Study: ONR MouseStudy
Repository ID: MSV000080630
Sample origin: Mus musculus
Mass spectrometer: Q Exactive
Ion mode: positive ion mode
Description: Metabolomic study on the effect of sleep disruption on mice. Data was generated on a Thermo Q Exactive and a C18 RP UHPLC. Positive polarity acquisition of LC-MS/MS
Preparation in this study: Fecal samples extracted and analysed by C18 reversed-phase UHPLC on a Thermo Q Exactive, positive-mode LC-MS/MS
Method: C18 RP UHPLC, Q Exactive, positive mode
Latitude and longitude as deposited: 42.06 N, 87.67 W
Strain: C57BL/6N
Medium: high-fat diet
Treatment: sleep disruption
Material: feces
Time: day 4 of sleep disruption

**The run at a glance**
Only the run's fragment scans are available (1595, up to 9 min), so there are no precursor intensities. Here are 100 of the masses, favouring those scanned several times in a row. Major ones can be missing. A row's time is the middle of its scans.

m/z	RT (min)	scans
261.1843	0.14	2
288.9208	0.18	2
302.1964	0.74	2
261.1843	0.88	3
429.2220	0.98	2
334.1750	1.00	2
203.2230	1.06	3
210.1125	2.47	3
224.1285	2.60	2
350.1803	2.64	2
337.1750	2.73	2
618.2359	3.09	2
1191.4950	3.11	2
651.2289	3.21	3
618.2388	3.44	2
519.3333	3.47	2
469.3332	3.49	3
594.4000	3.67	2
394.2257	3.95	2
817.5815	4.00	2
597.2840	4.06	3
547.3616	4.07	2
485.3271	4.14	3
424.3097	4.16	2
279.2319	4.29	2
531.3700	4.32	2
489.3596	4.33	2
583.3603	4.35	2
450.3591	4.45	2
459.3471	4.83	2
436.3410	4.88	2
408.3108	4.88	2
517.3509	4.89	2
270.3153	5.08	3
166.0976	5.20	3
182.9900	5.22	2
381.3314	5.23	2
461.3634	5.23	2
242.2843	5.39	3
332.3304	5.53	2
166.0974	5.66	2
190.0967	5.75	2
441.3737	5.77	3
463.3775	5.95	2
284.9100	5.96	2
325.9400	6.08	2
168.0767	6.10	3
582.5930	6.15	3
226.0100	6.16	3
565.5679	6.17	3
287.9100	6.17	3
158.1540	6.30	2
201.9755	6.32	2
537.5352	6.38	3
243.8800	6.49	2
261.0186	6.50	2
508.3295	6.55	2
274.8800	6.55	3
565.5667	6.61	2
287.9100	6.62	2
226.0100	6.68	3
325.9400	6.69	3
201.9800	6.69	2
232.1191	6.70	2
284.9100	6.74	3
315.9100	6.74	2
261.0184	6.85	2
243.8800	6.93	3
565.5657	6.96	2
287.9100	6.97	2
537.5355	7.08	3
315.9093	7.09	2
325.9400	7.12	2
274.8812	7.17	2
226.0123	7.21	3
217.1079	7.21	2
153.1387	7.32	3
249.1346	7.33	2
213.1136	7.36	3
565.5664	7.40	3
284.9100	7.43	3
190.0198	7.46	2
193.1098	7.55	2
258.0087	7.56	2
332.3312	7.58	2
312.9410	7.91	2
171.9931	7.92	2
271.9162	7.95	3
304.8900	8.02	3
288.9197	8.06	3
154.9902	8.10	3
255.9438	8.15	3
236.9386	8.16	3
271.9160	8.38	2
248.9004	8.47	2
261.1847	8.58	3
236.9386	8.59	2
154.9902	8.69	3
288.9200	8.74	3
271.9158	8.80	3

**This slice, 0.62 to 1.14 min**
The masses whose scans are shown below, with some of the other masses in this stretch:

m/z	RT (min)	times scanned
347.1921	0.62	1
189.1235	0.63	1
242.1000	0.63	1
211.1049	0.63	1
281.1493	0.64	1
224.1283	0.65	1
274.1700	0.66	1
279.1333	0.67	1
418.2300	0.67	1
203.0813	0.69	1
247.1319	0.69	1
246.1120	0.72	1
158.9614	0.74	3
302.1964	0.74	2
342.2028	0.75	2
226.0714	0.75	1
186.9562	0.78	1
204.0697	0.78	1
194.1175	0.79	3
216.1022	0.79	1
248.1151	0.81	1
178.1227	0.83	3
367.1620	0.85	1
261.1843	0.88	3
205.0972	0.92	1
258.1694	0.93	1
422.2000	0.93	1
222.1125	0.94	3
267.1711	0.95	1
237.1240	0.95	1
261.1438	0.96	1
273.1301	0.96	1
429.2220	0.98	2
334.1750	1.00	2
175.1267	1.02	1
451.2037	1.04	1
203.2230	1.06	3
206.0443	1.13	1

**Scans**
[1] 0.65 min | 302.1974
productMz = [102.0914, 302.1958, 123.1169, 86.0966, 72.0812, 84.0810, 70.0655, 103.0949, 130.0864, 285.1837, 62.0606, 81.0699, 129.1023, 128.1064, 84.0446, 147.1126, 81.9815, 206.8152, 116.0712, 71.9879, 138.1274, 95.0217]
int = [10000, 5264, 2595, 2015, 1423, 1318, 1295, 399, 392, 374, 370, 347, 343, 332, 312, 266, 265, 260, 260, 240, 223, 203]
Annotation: Best ion formula, uncertain: C15H28NO5+. (p = 0.74).
Ranked candidates for C15H27NO5 [M+H]+: CC1(C)CC(OC(=O)CCC(=O)O)CC(C)(C)N1CCO (0.18); CCON1C(C)(C)CC(OC(=O)CCC(=O)O)CC1(C)C (0.05); other (0.77)
Peaks: 70.0655 C4H8N+; 72.0812 C4H10N+; 84.0810 C5H10N+; 86.0966 C5H12N+; 102.0914 C5H12NO+; 123.1169 C9H15+ (loss of C6H13NO5); 302.1958 precursor

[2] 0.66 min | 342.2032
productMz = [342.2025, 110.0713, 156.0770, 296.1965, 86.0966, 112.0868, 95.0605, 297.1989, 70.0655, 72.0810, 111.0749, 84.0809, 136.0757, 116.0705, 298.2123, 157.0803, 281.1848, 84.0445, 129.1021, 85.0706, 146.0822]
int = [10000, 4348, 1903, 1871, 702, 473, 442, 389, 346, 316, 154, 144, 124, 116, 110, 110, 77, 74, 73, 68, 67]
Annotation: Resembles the [M+H]+ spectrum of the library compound (CCCCCCCCC(=O)NC(Cc1c[nH]cn1)C(=O)O, m/z 296.1969); the precursor differs by +CH2O2. Likely C16H27N3O5, observed as [M+H]+. Treat the relationship as a lead only.
Peaks: 70.0655 C4H8N+; 72.0810 C4H10N+; 84.0445 C4H6NO+; 84.0809 C5H10N+; 86.0966 C5H12N+; 95.0605 C5H7N2+; 110.0713 C5H8N3+; 112.0868 C5H10N3+; 116.0705 C5H10NO2+; 129.1021 C6H13N2O+; 136.0757 C8H10NO+; 156.0770 C6H10N3O2+ (loss of C10H18O3); 281.1848 C15H25N2O3+ (loss of CH3NO2); 296.1965 C15H26N3O3+ (loss of CH2O2); 298.2123 C15H28N3O3+ (loss of CO2); 342.2025 precursor

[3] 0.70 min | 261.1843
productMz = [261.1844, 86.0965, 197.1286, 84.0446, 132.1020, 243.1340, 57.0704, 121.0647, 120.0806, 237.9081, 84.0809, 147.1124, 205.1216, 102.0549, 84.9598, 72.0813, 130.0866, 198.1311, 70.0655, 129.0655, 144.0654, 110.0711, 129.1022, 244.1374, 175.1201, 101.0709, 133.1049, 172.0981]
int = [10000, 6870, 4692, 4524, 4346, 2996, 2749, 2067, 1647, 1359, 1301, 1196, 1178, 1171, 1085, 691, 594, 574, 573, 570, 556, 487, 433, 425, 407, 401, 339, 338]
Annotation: Losses from the precursor: C4H8 to 205.1216. By mass alone: 86.0965 C5H12N+, 84.0809 C5H10N+, 72.0813 C4H10N+, 70.0655 C4H8N+, 57.0704 C4H9+. Possible markers: 86.0965 (leucine or isoleucine immonium), 84.0809 (lysine or pipecolate immonium).

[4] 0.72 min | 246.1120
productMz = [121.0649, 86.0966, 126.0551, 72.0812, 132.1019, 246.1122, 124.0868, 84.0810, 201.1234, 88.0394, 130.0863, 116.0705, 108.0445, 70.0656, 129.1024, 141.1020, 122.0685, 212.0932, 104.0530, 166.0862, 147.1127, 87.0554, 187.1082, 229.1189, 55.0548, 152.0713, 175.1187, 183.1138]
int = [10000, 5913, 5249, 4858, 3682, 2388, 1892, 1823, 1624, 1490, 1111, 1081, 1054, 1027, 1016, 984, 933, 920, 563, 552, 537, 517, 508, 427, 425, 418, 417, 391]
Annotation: Ion formula C14H16NO3+; adduct and structure open. (p = 0.98).
Peaks: 55.0548 C4H7+ (loss of C10H9NO3); 70.0656 C4H8N+ (loss of C10H8O3); 72.0812 C4H10N+ (loss of C10H6O3); 84.0810 C5H10N+ (loss of C9H6O3); 88.0394 C3H6NO2+ (loss of C11H10O); 108.0445 C6H6NO+ (loss of C8H10O2); 116.0705 C5H10NO2+ (loss of C9H6O); 121.0649 C8H9O+ (loss of C6H7NO2); 126.0551 C6H8NO2+ (loss of C8H8O); 130.0863 C6H12NO2+ (loss of C8H4O); 152.0713 C8H10NO2+ (loss of C6H6O); 166.0862 C9H12NO2+ (loss of C5H4O); 246.1122 precursor

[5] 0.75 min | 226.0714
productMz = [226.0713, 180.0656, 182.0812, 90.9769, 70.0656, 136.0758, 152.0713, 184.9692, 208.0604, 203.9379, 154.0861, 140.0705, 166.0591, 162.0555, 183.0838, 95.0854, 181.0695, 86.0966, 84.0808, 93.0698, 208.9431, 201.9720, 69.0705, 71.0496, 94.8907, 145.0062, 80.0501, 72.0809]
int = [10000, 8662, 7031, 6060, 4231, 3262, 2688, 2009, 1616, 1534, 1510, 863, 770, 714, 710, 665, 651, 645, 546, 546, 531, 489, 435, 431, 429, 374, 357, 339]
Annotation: Likely formula C10H11NO5 ([M+H]+, ion C10H12NO5+). (p = 0.95).
Peaks: 69.0705 C5H9+ (loss of C5H3NO5); 70.0656 C4H8N+ (loss of C6H4O5); 71.0496 C4H7O+ (loss of C6H5NO4); 80.0501 C5H6N+ (loss of C5H6O5); 93.0698 C7H9+ (loss of C3H3NO5); 95.0854 C7H11+ (loss of C3HNO5); 136.0758 C8H10NO+ (loss of C2H2O4); 140.0705 C7H10NO2+ (loss of C3H2O3); 152.0713 C8H10NO2+ (loss of C2H2O3); 154.0861 C8H12NO2+ (loss of C2O3); 162.0555 C9H8NO2+ (loss of CH2O2 + H2O); 180.0656 C9H10NO3+ (loss of CH2O2); 182.0812 C9H12NO3+ (loss of CO2); 208.0604 C10H10NO4+ (loss of H2O); 226.0713 precursor

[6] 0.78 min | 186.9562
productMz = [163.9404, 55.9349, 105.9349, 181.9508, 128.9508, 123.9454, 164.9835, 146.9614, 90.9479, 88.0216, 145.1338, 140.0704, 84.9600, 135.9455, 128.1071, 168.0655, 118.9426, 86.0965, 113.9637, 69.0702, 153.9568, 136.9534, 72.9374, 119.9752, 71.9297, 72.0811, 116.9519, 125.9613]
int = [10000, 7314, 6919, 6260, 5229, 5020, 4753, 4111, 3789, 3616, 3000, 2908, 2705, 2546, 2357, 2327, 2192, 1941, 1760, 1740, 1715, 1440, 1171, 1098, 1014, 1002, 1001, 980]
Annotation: Likely inorganic or metal-containing ion. (p = 0.80)

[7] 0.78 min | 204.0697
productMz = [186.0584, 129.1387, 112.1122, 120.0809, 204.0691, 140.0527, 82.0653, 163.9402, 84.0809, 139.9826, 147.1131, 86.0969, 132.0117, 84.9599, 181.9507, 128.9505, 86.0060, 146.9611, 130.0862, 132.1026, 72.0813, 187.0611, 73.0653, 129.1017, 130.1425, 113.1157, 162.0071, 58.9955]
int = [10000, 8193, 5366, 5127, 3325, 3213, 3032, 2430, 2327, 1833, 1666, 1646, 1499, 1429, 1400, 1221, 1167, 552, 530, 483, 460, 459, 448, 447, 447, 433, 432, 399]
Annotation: Best ion formula, uncertain: C8H14NO3S+. The call may need more than this one scan. (p = 0.67).
Peaks: 72.0813 C4H10N+ (loss of C4H4O3S); 73.0653 C4H9O+ (loss of C4H5NO2S); 82.0653 C5H8N+ (loss of C3H6O3S); 84.0809 C5H10N+ (loss of C3H4O3S); 86.0060 C3H4NS+ (loss of C5H10O3); 86.0969 C5H12N+ (loss of C3H2O3S); 112.1122 C7H14N+ (loss of CO3S); 120.0809 C8H10N+; 130.0862 C6H12NO2+ (loss of C2H2OS); 132.0117 C4H6NO2S+ (loss of C4H8O); 132.1026 C6H14NO2+ (loss of C2OS); 140.0527 C7H10NS+ (loss of CH2O2 + H2O); 186.0584 C8H12NO2S+ (loss of H2O); 204.0691 precursor

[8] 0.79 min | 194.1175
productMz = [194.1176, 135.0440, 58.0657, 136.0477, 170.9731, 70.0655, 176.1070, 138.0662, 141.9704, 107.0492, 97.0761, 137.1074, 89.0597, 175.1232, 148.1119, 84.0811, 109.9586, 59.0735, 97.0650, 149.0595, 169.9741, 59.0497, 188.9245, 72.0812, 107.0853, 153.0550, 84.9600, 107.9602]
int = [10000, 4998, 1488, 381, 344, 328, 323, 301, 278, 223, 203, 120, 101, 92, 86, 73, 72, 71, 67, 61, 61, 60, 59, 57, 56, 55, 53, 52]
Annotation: Likely formula C11H16NO2 ([M]+, ion C11H16NO2+). (p = 0.84).
Ranked candidates for C11H16NO2 [M]+: (4-carboxyphenyl)methyl-trimethylazanium, C[N+](C)(C)Cc1ccc(C(=O)O)cc1 (0.55); (3-carboxyphenyl)methyl-trimethylazanium, C[N+](C)(C)Cc1cccc(C(=O)O)c1 (0.06); other (0.39)
Peaks: 58.0657 C3H8N+ (loss of C8H8O2); 70.0655 C4H8N+ (loss of C7H8O2); 107.0492 C7H7O+ (loss of C4H9NO); 135.0440 C8H7O2+ (loss of C3H9N); 176.1070 C11H14NO+ (loss of H2O); 194.1176 precursor

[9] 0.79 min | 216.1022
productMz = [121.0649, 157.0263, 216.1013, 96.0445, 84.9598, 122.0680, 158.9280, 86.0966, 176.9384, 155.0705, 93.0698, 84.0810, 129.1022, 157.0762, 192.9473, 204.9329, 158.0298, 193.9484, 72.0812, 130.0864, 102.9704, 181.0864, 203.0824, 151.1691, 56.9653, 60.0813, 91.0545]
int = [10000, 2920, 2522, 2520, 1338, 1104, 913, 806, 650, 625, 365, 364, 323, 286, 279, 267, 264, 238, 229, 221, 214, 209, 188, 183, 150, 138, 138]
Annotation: Ion formula C13H14NO2+; adduct and structure open. This scan alone may not settle the call. (p = 0.97).
Peaks: 96.0445 C5H6NO+ (loss of C8H8O); 121.0649 C8H9O+ (loss of C5H5NO); 216.1013 precursor

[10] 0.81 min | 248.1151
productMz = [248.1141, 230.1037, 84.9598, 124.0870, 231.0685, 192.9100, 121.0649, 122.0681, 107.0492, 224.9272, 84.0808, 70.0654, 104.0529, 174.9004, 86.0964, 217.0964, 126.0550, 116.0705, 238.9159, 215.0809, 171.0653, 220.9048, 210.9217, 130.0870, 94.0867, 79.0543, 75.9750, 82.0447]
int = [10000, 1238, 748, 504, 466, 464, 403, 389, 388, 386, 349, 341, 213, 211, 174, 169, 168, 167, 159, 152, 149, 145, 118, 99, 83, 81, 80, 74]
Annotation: Best ion formula, uncertain: C11H14N5O2+. This scan alone may not settle the call. (p = 0.71).
Peaks: 70.0654 C4H8N+ (loss of C7H6N4O2); 79.0543 C6H7+ (loss of C5H7N5O2); 84.0808 C5H10N+ (loss of C6H4N4O2); 107.0492 C7H7O+ (loss of C4H7N5O); 116.0705 C5H10NO2+ (loss of C6H4N4); 121.0649 C8H9O+ (loss of C3H5N5O); 124.0870 C6H10N3+ (loss of C5H4N2O2); 126.0550 C6H8NO2+ (loss of C5H6N4); 171.0653 C9H7N4+ (loss of C2H7NO2); 230.1037 C11H12N5O+ (loss of H2O); 248.1141 precursor

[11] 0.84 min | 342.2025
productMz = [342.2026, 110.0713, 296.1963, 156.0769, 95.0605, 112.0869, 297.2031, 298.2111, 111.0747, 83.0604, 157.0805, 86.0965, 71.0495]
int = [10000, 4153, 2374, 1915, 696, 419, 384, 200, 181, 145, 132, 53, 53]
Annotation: Likely formula C16H27N3O5 ([M+H]+, ion C16H28N3O5+). (p = 0.87). Likely class: Carboxylic acids and derivatives.
Ranked candidates for C16H27N3O5 [M+H]+: O=C(CC(O)CCCCCCCO)NC(Cc1cnc[nH]1)C(=O)O (in silico) (0.16); other (0.84)
Peaks: 95.0605 C5H7N2+; 110.0713 C5H8N3+; 112.0869 C5H10N3+; 156.0769 C6H10N3O2+ (loss of C10H18O3); 296.1963 C15H26N3O3+ (loss of CH2O2); 298.2111 C15H28N3O3+ (loss of CO2); 342.2026 precursor

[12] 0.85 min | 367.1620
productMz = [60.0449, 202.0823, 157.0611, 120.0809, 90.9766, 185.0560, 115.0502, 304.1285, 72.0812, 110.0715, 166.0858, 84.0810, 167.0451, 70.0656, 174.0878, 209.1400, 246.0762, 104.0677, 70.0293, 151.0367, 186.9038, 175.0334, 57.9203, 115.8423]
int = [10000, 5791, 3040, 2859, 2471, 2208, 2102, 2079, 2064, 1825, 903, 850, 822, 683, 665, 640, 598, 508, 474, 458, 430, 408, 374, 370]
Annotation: Tentatively Ser-Asn-Phe, NC(=O)CC(NC(=O)C(N)CO)C(=O)NC(Cc1ccccc1)C(=O)O or a related isomer (C16H22N4O6, [M+H]+). (p = 0.56). Likely class: Polypeptides.
Peaks: 60.0449 C2H6NO+; 70.0293 C3H4NO+; 70.0656 C4H8N+; 72.0812 C4H10N+; 84.0810 C5H10N+; 110.0715 C5H8N3+; 115.0502 C4H7N2O2+; 120.0809 C8H10N+; 157.0611 C6H9N2O3+; 166.0858 C9H12NO2+; 167.0451 C7H7N2O3+; 174.0878 C6H12N3O3+ (loss of C10H11NO3); 185.0560 C7H9N2O4+ (loss of C9H14N2O2); 202.0823 C7H12N3O4+ (loss of C9H11NO2); 246.0762 C13H12NO4+ (loss of C3H11N3O2); 304.1285 C15H18N3O4+ (loss of CH5NO2)

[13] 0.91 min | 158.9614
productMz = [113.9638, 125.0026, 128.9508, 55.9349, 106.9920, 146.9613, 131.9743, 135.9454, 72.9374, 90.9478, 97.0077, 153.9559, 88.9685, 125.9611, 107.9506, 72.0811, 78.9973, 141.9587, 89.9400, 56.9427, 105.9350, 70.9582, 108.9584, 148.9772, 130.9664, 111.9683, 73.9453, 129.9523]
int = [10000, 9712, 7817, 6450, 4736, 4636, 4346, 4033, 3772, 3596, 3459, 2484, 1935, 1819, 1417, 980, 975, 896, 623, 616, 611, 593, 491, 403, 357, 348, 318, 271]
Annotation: Likely salt cluster ion. (p = 0.80)

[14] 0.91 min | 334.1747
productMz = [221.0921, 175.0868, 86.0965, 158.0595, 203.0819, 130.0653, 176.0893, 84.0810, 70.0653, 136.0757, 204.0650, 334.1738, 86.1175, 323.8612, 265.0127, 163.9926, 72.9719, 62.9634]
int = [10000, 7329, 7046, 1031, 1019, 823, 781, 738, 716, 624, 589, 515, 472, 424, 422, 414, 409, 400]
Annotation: Likely formula C17H23N3O4 ([M+H]+, ion C17H24N3O4+). (p = 0.96).
Ranked candidates for C17H23N3O4 [M+H]+: CC(C)CC(N)C(=O)NC(CC1C(=O)Nc2ccccc21)C(=O)O (in silico) (0.11); other (0.89)
Peaks: 70.0653 C4H8N+; 84.0810 C5H10N+; 86.0965 C5H12N+; 130.0653 C9H8N+; 136.0757 C8H10NO+ (loss of C9H14N2O3); 158.0595 C10H8NO+ (loss of C7H16N2O3); 175.0868 C10H11N2O+ (loss of C7H13NO3); 203.0819 C11H11N2O2+ (loss of C6H13NO2); 204.0650 C11H10NO3+ (loss of C6H14N2O); 221.0921 C11H13N2O3+ (loss of C6H11NO); 334.1738 precursor

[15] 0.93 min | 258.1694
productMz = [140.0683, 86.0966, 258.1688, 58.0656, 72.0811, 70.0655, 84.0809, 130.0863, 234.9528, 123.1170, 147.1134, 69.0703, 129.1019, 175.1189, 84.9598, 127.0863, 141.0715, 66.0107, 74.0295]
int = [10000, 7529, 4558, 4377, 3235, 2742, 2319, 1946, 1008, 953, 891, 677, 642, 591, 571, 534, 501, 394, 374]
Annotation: Likely formula C13H23NO4 ([M+H]+, ion C13H24NO4+). This scan alone may not settle the call. (p = 0.81).
Ranked candidates for C13H23NO4 [M+H]+: 4-oxo-4-(2,2,6,6-tetramethylpiperidin-4-yl)oxybutanoic acid, CC1(C)CC(OC(=O)CCC(=O)O)CC(C)(C)N1 (0.36); COC(=O)CC(=O)OC1CC(C)(C)NC(C)(C)C1 (0.06); other (0.58)
Peaks: 58.0656 C3H8N+; 69.0703 C5H9+ (loss of C8H15NO4); 70.0655 C4H8N+ (loss of C9H16O4); 72.0811 C4H10N+ (loss of C9H14O4); 84.0809 C5H10N+ (loss of C8H14O4); 86.0966 C5H12N+ (loss of C8H12O4); 123.1170 C9H15+ (loss of C4H9NO4); 130.0863 C6H12NO2+ (loss of C7H12O2); 258.1688 precursor

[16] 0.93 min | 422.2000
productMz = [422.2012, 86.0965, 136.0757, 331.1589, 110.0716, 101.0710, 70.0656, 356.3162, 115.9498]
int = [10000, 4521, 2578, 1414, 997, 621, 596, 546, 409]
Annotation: Formula candidates: C23H28N5OS+, score 0.16. By mass alone: 101.0710 C4H9N2O+, 86.0965 C5H12N+, 70.0656 C4H8N+. Possible markers: 86.0965 (leucine or isoleucine immonium).

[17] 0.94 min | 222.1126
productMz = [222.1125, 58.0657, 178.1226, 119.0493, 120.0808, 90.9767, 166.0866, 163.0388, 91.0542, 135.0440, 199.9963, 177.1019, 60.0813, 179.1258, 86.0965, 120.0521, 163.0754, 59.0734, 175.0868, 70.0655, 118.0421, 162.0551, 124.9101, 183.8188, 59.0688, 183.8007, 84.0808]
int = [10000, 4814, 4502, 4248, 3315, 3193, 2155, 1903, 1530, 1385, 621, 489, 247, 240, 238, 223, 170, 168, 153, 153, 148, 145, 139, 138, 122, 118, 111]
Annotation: Likely formula C12H15NO3 ([M+H]+, ion C12H16NO3+). (p = 0.70).
Peaks: 58.0657 C3H8N+ (loss of C9H8O3); 60.0813 C3H10N+ (loss of C9H6O3); 86.0965 C5H12N+ (loss of C7H4O3); 91.0542 C7H7+ (loss of C5H9NO3); 119.0493 C8H7O+ (loss of C4H9NO2); 120.0808 C8H10N+ (loss of C4H6O3); 135.0440 C8H7O2+ (loss of C4H9NO); 163.0388 C9H7O3+ (loss of C3H9N); 166.0866 C9H12NO2+ (loss of C3H4O); 178.1226 C11H16NO+ (loss of CO2); 222.1125 precursor

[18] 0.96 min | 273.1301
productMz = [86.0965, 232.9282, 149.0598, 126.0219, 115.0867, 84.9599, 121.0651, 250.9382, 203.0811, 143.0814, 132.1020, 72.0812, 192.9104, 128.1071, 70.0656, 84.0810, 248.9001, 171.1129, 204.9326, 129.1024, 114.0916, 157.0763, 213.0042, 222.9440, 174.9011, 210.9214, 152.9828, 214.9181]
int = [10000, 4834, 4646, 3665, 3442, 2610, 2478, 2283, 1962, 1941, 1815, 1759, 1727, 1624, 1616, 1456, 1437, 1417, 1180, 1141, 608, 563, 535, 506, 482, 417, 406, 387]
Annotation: By mass alone: 115.0867 C5H11N2O+, 86.0965 C5H12N+, 84.0810 C5H10N+, 72.0812 C4H10N+, 70.0656 C4H8N+. Possible markers: 86.0965 (leucine or isoleucine immonium), 70.0656 (proline immonium).

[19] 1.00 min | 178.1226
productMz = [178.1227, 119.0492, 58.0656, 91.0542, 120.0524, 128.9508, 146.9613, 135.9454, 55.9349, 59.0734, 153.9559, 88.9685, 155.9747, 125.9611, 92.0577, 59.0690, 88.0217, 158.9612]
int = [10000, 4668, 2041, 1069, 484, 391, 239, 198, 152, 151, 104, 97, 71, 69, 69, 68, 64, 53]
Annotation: Ion formula C11H16NO+; adduct and structure open. (p = 1.00). Likely class: Benzene and substituted derivatives.
Ranked candidates for C11H16NO [M]+: (3-formylphenyl)methyl-trimethylazanium, C[N+](C)(C)Cc1cccc(C=O)c1 (0.18); (2-formylphenyl)methyl-trimethylazanium, C[N+](C)(C)Cc1ccccc1C=O (0.18); trimethyl(phenacyl)azanium, C[N+](C)(C)CC(=O)c1ccccc1 (0.16); (4-formylphenyl)methyl-trimethylazanium, C[N+](C)(C)Cc1ccc(C=O)cc1 (0.04); other (0.44)
Peaks: 58.0656 C3H8N+ (loss of C8H8O); 91.0542 C7H7+ (loss of C4H9NO); 119.0492 C8H7O+ (loss of C3H9N); 178.1227 precursor

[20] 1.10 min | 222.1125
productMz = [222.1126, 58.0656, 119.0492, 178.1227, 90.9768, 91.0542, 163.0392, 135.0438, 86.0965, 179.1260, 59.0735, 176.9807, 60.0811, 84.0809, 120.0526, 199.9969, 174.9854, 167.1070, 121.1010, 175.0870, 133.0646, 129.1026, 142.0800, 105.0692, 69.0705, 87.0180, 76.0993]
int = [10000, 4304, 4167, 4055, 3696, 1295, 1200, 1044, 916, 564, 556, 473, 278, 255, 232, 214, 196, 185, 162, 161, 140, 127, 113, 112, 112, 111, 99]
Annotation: Ion formula C12H16NO3+; adduct and structure open. (p = 1.00).
Ranked candidates for C12H16NO3 [M]+: C[N+](C)(C)CC(=O)c1ccc(C(=O)O)cc1 (in silico) (0.09); C[N+](C)(C)C(C(=O)O)C(=O)c1ccccc1 (in silico) (0.07); other (0.84)
Peaks: 58.0656 C3H8N+ (loss of C9H8O3); 60.0811 C3H10N+ (loss of C9H6O3); 84.0809 C5H10N+ (loss of C7H6O3); 86.0965 C5H12N+ (loss of C7H4O3); 91.0542 C7H7+ (loss of C5H9NO3); 119.0492 C8H7O+ (loss of C4H9NO2); 135.0438 C8H7O2+ (loss of C4H9NO); 163.0392 C9H7O3+ (loss of C3H9N); 167.1070 C10H15O2+ (loss of C2HNO); 178.1227 C11H16NO+ (loss of CO2); 222.1126 precursor

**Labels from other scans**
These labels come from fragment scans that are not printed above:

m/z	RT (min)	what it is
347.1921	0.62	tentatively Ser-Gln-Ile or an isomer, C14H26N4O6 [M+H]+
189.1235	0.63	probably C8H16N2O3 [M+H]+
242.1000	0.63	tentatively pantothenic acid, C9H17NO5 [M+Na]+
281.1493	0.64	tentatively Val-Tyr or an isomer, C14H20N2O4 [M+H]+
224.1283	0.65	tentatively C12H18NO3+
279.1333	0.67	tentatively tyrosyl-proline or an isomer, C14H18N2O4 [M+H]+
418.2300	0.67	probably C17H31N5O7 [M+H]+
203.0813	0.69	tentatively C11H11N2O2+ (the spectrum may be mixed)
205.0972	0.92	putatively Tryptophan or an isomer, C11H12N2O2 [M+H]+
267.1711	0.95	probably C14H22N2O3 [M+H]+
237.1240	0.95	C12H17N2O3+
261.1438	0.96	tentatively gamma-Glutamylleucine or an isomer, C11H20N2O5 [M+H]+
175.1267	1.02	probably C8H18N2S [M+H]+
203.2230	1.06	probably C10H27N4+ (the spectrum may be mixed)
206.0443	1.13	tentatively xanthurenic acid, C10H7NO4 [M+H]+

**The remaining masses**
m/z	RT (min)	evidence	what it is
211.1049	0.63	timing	probably [M+Na]+ of the molecule that gives 189.1235 (C8H16N2O3)
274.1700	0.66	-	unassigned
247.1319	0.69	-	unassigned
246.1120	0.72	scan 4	C14H16NO3+
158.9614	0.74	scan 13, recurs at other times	probably a salt cluster ion (perhaps background, or a peak's tail)
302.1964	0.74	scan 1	tentatively C15H28NO5+
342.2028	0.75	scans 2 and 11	probably C16H27N3O5 [M+H]+
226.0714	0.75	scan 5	probably C10H11NO5 [M+H]+
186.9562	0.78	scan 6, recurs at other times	probably an inorganic or metal-containing ion (perhaps background, or a peak's tail)
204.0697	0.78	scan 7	tentatively C8H14NO3S+
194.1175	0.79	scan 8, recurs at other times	probably C11H16NO2 [M]+ (perhaps background, or a peak's tail)
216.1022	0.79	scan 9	probably C13H14NO2+
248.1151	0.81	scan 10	tentatively C11H14N5O2+
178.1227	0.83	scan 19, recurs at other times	C11H16NO+ (perhaps background, or a peak's tail)
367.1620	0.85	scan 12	tentatively Ser-Asn-Phe or an isomer, C16H22N4O6 [M+H]+
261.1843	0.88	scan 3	unassigned
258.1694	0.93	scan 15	probably C13H23NO4 [M+H]+
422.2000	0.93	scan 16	unassigned
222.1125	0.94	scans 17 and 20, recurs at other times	probably C12H15NO3 [M+H]+ (perhaps background, or a peak's tail)
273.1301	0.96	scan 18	unassigned
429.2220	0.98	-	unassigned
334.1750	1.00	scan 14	probably C17H23N3O4 [M+H]+
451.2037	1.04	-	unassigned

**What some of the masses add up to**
- At 0.63 min, 2 masses probably come from one molecule, C8H16N2O3: 189.1235 [M+H]+ and 211.1049 [M+Na]+.